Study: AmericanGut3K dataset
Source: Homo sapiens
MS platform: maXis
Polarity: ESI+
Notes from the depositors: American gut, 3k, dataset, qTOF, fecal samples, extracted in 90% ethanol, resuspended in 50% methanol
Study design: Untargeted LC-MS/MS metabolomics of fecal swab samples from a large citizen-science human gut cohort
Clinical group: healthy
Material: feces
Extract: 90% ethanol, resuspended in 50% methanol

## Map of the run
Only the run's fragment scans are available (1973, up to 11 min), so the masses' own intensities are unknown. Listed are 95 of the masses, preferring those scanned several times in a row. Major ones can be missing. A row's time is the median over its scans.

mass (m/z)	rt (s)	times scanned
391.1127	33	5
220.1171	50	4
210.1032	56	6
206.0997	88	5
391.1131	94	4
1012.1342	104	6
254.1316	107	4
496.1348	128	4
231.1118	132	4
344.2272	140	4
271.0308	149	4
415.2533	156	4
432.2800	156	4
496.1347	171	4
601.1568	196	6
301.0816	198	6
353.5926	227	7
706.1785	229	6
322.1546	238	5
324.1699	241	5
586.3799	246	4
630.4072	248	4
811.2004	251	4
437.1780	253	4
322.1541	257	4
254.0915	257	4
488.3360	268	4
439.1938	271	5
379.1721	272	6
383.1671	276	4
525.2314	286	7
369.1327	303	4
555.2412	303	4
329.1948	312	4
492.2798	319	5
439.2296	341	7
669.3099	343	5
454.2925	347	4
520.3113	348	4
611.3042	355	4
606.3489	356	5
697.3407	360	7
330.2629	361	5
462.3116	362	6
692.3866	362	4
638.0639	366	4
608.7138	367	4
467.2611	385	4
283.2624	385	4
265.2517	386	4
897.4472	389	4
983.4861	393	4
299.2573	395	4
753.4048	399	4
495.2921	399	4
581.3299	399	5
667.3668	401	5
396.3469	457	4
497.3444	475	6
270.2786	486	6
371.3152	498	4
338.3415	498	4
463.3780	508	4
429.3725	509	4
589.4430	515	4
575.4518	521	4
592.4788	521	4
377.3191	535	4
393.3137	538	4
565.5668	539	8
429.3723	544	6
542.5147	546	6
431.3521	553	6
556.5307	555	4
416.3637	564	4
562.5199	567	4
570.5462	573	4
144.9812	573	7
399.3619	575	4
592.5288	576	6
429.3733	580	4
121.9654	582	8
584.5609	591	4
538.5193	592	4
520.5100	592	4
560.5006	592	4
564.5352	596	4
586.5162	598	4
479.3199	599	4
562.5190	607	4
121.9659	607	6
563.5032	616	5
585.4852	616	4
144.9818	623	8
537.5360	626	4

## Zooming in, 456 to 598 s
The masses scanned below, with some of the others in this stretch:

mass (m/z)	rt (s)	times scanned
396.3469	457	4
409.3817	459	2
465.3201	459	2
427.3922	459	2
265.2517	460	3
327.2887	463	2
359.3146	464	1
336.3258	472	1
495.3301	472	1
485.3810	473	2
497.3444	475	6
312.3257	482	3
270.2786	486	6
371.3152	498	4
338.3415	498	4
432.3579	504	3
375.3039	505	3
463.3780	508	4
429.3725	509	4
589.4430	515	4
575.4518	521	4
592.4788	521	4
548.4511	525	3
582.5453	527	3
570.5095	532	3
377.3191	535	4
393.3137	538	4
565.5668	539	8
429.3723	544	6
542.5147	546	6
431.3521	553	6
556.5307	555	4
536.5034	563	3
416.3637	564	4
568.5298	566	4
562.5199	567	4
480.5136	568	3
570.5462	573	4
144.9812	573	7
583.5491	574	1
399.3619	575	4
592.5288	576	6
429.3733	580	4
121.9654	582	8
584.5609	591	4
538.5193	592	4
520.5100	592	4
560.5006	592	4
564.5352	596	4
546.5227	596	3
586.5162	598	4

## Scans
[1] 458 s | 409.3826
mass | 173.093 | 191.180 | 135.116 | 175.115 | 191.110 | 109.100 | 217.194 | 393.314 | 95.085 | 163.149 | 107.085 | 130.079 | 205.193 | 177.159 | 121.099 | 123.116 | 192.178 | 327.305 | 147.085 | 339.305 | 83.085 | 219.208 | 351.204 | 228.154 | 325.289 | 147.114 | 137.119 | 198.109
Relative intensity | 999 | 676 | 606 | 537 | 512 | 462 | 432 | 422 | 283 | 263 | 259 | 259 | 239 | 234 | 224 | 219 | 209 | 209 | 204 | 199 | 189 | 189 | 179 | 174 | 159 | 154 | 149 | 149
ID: Best ion formula, uncertain: C30H49+. Much of the strong signal is not assigned to this ion.

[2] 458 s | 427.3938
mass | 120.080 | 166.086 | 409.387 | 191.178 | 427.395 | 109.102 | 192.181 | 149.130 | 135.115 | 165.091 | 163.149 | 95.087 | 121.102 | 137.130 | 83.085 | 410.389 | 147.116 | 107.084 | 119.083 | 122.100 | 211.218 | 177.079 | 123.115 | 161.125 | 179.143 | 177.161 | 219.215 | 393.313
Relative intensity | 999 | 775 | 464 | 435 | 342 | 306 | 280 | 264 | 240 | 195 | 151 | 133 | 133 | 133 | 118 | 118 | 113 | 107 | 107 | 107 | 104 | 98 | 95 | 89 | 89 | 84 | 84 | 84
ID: Low-mass fragments fit 165.091 C10H13O2+, 147.116 C11H15+, 120.080 C8H10N+, 109.102 C8H13+, 83.085 C6H11+. Often a marker: 120.080 (phenylalanine immonium); isomers are possible. No formula scored well. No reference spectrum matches.

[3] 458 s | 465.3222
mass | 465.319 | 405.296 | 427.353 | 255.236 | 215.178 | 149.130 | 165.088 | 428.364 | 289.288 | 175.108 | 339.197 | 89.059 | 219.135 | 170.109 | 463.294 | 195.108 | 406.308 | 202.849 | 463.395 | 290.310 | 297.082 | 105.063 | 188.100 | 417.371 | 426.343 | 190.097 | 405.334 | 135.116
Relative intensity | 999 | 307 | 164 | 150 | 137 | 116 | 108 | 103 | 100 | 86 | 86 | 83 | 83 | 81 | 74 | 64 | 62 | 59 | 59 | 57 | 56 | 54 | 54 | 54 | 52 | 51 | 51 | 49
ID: Best ion formula, uncertain: C27H45O6+. This scan alone may not settle the call.

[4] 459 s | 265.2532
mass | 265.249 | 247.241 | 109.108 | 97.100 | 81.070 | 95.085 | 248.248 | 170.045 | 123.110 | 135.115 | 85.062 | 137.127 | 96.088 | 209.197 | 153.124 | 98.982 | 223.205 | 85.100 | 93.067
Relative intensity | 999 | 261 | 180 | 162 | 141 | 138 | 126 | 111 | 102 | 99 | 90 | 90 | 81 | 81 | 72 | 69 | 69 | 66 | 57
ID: Best ion formula, uncertain: C18H33O+. Estimated probability 0.79.
Peak assignments:
- m/z 81.070 C6H9+
- m/z 85.100 C6H13+
- m/z 95.085 C7H11+
- m/z 97.100 C7H13+
- m/z 135.115 C10H15+
- m/z 223.205 C15H27O+
- m/z 247.241 C18H31+
- m/z 265.249 precursor

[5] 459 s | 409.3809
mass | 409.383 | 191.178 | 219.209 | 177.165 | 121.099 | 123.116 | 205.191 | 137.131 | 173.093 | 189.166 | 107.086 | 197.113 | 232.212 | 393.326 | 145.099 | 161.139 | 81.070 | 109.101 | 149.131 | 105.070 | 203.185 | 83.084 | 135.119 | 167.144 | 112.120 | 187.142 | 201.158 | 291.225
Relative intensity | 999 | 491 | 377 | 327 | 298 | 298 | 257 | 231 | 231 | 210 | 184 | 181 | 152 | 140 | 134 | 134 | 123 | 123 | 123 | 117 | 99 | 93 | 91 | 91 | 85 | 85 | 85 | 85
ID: Best ion formula, uncertain: C30H49+.

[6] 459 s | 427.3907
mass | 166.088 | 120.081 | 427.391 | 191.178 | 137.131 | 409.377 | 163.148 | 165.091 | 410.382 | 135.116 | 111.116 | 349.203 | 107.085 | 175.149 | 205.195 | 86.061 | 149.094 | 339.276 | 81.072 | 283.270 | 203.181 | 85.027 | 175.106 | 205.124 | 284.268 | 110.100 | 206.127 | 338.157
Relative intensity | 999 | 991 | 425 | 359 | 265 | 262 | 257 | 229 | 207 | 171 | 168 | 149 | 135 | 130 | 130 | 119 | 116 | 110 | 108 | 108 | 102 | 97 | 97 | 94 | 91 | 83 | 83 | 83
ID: Neutral losses: H2O to 409.377. Low-mass fragments fit 163.148 C12H19+, 135.116 C10H15+, 120.081 C8H10N+, 111.116 C8H15+, 107.085 C8H11+. Often a marker: 120.081 (phenylalanine immonium); isomers are possible. No formula scored well. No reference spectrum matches.

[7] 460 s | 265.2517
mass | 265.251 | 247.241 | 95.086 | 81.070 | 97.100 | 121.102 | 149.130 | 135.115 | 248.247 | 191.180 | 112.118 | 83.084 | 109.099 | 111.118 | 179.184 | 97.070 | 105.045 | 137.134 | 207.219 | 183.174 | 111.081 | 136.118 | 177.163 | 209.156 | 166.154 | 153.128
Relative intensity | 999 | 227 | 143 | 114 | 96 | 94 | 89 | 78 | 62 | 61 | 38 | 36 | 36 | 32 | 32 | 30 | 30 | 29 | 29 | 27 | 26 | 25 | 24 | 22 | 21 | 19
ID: Likely formula C18H34O2 ([M+H-H2O]+, ion C18H33O+). Estimated probability 0.78. Class: Fatty Acyls.
Peak assignments:
- m/z 81.070 C6H9+
- m/z 83.084 C6H11+
- m/z 95.086 C7H11+
- m/z 97.100 C7H13+
- m/z 121.102 C9H13+
- m/z 135.115 C10H15+
- m/z 149.130 C11H17+
- m/z 153.128 C10H17O+
- m/z 177.163 C13H21+
- m/z 183.174 C12H23O+
- m/z 247.241 C18H31+
- m/z 265.251 precursor

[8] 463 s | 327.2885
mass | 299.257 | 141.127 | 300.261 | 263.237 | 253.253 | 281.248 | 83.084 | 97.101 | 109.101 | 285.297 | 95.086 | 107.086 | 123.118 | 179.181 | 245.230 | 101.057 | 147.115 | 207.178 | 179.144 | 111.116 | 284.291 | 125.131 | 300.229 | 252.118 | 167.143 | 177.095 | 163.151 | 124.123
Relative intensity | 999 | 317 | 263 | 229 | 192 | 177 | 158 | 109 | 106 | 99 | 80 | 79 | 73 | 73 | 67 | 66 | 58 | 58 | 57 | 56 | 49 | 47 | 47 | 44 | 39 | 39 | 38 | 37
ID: Likely formula C20H38O3 ([M+H]+, ion C20H39O3+). Estimated probability 0.95.
Candidates for C20H38O3 [M+H]+, with the chance of each:
- 0.25 ethyl 10-oxooctadecanoate, CCCCCCCCC(=O)CCCCCCCCC(=O)OCC
- 0.75 not listed
Peak assignments:
- m/z 95.086 C7H11+
- m/z 97.101 C7H13+
- m/z 107.086 C8H11+
- m/z 109.101 C8H13+
- m/z 111.116 C8H15+
- m/z 125.131 C9H17+
- m/z 141.127 C9H17O+
- m/z 147.115 C11H15+
- m/z 263.237 C18H31O+
- m/z 281.248 C18H33O2+
- m/z 299.257 C18H35O3+

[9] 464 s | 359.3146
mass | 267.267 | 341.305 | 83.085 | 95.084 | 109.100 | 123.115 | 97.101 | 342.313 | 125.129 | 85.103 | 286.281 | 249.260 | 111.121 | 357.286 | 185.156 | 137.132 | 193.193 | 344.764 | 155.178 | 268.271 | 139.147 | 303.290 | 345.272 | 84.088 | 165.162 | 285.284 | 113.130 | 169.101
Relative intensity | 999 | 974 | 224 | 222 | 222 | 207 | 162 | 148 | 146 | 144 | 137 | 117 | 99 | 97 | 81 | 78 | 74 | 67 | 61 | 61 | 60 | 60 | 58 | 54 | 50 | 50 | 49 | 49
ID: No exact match. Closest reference: Ceratodictyol, CCCCCCCCCCC(O)C=CCCCOCC(O)CO ([M+H]+ 331.2843), shifted by +28.0313 (+C2H4). (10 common, 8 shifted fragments) Formula C21H42O4, [M+H]+. Most simply C2H4 more (chain two carbons longer, or two methyls), position undetermined. The link is tentative.
Peak assignments:
- m/z 83.085 C6H11+
- m/z 95.084 C7H11+
- m/z 97.101 C7H13+
- m/z 109.100 C8H13+
- m/z 123.115 C9H15+
- m/z 137.132 C10H17+
- m/z 139.147 C10H19+
- m/z 165.162 C12H21+
- m/z 193.193 C14H25+
- m/z 267.267 C18H35O+
- m/z 341.305 C21H41O3+

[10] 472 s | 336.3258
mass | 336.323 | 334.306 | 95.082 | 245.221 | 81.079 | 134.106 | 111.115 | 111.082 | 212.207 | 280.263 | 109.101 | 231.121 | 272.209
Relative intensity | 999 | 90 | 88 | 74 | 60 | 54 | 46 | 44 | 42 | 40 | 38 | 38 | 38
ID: Best ion formula, uncertain: C22H42NO+.

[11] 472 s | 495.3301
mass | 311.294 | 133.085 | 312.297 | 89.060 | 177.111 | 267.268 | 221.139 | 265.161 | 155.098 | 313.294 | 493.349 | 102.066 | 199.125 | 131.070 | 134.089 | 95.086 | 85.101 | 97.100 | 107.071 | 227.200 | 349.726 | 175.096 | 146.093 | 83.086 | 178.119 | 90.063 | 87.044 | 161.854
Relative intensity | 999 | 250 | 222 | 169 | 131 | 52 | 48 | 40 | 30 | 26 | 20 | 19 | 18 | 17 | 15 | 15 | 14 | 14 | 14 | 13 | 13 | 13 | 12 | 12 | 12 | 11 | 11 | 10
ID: Best ion formula, uncertain: C26H48NaO7+. Another ion of the same compound would help confirm this. Estimated probability 0.60.
Peak assignments:
- m/z 267.268 C18H35O+
- m/z 311.294 C20H39O2+

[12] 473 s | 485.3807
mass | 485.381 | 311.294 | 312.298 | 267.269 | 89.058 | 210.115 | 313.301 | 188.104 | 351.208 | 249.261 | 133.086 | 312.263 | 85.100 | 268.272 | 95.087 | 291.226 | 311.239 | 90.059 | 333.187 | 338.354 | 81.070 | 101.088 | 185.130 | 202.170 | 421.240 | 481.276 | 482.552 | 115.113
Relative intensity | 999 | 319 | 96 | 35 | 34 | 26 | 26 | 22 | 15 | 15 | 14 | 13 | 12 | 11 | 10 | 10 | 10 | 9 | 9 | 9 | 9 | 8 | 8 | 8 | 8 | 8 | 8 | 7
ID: Best ion formula, uncertain: C28H53O6+. This scan alone may not settle the call. Estimated probability 0.76.
Candidates for C28H52O6 [M+H]+, with the chance of each:
- 0.20 C=C(C)C(=O)OCCOCCOCCOC(=O)CCCCCCCCCCCCCCCCC
- 0.80 not listed
Peak assignments:
- m/z 311.294 C20H39O2+
- m/z 485.381 precursor

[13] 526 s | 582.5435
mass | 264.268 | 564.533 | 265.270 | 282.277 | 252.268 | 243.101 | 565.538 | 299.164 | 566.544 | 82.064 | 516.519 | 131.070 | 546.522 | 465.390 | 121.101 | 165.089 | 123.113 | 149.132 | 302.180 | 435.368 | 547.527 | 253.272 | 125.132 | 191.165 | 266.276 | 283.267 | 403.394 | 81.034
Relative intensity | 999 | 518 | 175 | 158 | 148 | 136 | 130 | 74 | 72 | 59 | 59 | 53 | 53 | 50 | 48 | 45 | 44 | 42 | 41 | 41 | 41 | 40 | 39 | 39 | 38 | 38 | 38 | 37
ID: Likely formula C36H71NO4 ([M+H]+, ion C36H72NO4+). Estimated probability 0.95. Class: Sphingolipids.
Peak assignments:
- m/z 82.064 C5H8N+
- m/z 121.101 C9H13+
- m/z 131.070 C6H11O3+
- m/z 149.132 C11H17+
- m/z 165.089 C10H13O2+
- m/z 252.268 C17H34N+
- m/z 264.268 C18H34N+
- m/z 282.277 C18H36NO+
- m/z 546.522 C36H68NO2+
- m/z 564.533 C36H70NO3+

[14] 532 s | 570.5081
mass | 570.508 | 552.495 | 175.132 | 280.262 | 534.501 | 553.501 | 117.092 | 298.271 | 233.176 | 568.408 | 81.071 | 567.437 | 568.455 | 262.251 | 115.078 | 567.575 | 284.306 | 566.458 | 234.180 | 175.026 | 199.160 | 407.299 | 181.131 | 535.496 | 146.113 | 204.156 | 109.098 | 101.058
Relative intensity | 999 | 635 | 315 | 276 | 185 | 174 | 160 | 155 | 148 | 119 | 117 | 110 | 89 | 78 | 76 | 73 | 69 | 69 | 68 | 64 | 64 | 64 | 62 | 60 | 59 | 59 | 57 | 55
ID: Ion formula C34H68NO5+; adduct and structure open. Estimated probability 0.93.
Peak assignments:
- m/z 81.071 C6H9+
- m/z 101.058 C5H9O2+
- m/z 175.132 C9H19O3+
- m/z 233.176 C15H23NO+•
- m/z 262.251 C18H32N+
- m/z 280.262 C18H34NO+
- m/z 298.271 C18H36NO2+
- m/z 552.495 C34H66NO4+
- m/z 570.508 precursor

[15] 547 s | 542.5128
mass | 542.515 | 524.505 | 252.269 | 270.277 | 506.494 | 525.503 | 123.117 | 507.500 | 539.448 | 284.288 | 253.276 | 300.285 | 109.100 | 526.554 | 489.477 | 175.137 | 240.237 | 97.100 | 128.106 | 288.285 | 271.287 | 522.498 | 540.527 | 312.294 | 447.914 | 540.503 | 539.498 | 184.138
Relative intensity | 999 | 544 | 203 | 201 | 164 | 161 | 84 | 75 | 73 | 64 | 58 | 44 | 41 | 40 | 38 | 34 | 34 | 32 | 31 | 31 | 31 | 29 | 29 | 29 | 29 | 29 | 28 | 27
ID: Likely formula C33H67NO4 ([M+H]+, ion C33H68NO4+). Estimated probability 0.94. Class: Sphingolipids.
Peak assignments:
- m/z 97.100 C7H13+
- m/z 109.100 C8H13+
- m/z 123.117 C9H15+
- m/z 128.106 C7H14NO+
- m/z 252.269 C17H34N+
- m/z 270.277 C17H36NO+
- m/z 524.505 C33H66NO3+
- m/z 542.515 precursor

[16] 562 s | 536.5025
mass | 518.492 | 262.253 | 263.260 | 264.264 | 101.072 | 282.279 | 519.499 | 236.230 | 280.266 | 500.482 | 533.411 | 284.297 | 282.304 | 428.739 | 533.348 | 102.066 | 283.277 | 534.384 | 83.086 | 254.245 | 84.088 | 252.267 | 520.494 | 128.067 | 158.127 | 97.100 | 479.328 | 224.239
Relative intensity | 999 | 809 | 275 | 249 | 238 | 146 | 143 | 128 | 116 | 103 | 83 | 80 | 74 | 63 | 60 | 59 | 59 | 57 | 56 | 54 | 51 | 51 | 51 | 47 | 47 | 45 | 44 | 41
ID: Likely formula C34H65NO3 ([M+H]+, ion C34H66NO3+). Estimated probability 0.94. Class: Sphingolipids.
Peak assignments:
- m/z 83.086 C6H11+
- m/z 97.100 C7H13+
- m/z 252.267 C17H34N+
- m/z 254.245 C16H32NO+
- m/z 262.253 C18H32N+
- m/z 282.279 C18H36NO+
- m/z 500.482 C34H62NO+
- m/z 518.492 C34H64NO2+

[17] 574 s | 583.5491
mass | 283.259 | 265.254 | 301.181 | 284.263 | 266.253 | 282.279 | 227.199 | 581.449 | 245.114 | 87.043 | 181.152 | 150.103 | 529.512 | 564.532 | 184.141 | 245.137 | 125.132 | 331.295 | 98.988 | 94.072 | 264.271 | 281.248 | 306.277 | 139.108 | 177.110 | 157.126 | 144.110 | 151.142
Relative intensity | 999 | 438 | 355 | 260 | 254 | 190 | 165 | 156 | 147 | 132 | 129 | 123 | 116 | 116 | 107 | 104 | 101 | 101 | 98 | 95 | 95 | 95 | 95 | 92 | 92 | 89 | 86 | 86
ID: Best ion formula, uncertain: C36H72NO4+. The selected precursor is its M+1 isotope peak.

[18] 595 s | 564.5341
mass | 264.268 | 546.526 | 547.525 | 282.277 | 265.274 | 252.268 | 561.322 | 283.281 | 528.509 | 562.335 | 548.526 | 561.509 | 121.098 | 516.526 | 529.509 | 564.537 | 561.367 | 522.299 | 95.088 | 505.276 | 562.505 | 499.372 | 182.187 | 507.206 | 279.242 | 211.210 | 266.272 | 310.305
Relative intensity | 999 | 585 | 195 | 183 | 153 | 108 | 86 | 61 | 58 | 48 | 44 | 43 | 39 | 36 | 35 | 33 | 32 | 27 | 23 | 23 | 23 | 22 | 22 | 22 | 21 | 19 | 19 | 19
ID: Fragments are those of a ceramide. Mass fits Cer 18:1;O2/18:1, C36H69NO3, as [M+H]+.
Peak assignments:
- m/z 252.268 C17H34N+
- m/z 264.268 C18H34N+
- m/z 282.277 C18H36NO+
- m/z 528.509 C36H66NO+
- m/z 564.537 precursor

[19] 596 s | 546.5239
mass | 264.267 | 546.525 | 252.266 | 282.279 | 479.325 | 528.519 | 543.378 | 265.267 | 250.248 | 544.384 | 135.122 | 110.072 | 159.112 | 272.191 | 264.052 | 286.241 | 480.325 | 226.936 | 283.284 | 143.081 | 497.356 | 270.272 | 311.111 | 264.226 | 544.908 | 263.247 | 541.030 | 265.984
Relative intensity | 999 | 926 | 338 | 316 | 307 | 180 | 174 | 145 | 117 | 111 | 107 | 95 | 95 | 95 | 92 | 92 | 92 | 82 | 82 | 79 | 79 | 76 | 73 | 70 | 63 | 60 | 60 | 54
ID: Comes out with scan 18, and together they fit one molecule, C36H69NO3, as [M+H]+ there and [M+H-H2O]+ here. So this ion is probably C36H68NO2+.
Peak assignments:
- m/z 252.266 C17H34N+
- m/z 264.267 C18H34N+
- m/z 282.279 C18H36NO+
- m/z 546.525 precursor

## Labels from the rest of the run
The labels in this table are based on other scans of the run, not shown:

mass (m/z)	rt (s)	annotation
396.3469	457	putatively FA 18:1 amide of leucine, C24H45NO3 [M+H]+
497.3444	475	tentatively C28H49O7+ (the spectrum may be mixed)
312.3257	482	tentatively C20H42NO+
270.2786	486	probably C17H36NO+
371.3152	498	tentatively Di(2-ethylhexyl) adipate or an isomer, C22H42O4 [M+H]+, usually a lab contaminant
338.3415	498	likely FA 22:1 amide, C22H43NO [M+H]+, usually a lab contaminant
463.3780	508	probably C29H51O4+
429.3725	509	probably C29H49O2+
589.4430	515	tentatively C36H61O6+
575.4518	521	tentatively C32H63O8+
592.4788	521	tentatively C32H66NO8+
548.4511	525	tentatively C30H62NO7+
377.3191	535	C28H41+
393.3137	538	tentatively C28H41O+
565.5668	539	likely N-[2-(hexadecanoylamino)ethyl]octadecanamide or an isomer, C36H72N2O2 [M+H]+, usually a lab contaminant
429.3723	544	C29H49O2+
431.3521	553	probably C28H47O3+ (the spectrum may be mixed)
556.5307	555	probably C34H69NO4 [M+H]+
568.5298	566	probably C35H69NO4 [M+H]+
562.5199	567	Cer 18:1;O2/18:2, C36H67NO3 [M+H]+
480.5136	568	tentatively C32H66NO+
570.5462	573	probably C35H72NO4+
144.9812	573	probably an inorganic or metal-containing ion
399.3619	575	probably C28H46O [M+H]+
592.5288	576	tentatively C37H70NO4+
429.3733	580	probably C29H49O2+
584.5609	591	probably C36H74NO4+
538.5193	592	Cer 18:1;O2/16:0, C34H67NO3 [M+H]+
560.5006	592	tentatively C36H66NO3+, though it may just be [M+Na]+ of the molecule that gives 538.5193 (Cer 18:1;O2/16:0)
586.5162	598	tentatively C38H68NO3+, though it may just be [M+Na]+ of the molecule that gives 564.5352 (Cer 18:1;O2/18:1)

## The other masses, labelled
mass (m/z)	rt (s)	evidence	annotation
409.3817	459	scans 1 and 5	tentatively C30H49+ (the spectrum may be mixed)
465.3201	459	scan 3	tentatively C27H45O6+
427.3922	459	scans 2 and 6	unassigned
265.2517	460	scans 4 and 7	probably C18H34O2 [M+H-H2O]+
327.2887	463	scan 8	probably C20H38O3 [M+H]+
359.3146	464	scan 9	probably C21H42O4 [M+H]+
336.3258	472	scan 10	tentatively C22H42NO+
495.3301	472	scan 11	tentatively C26H48NaO7+
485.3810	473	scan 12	tentatively C28H53O6+
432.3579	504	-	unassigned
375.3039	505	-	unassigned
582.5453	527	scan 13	probably C36H71NO4 [M+H]+
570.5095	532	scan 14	C34H68NO5+
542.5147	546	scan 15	probably C33H67NO4 [M+H]+
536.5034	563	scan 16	probably C34H65NO3 [M+H]+
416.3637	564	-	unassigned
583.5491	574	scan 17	perhaps an isotope peak of C36H72NO4+
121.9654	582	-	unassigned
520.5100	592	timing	probably [M+H-H2O]+ of the molecule that gives 538.5193 (Cer 18:1;O2/16:0)
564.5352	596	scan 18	Cer 18:1;O2/18:1, C36H69NO3 [M+H]+
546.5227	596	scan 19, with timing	probably [M+H-H2O]+ of the molecule that gives 564.5352 (Cer 18:1;O2/18:1)

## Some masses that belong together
- At 592 s, 2 masses probably come from one molecule, Cer 18:1;O2/16:0 (C34H67NO3): 538.5193 [M+H]+ and 520.5100 [M+H-H2O]+.
- At 596 s, 2 masses probably come from one molecule, Cer 18:1;O2/18:1 (C36H69NO3): 564.5352 [M+H]+ and 546.5227 [M+H-H2O]+.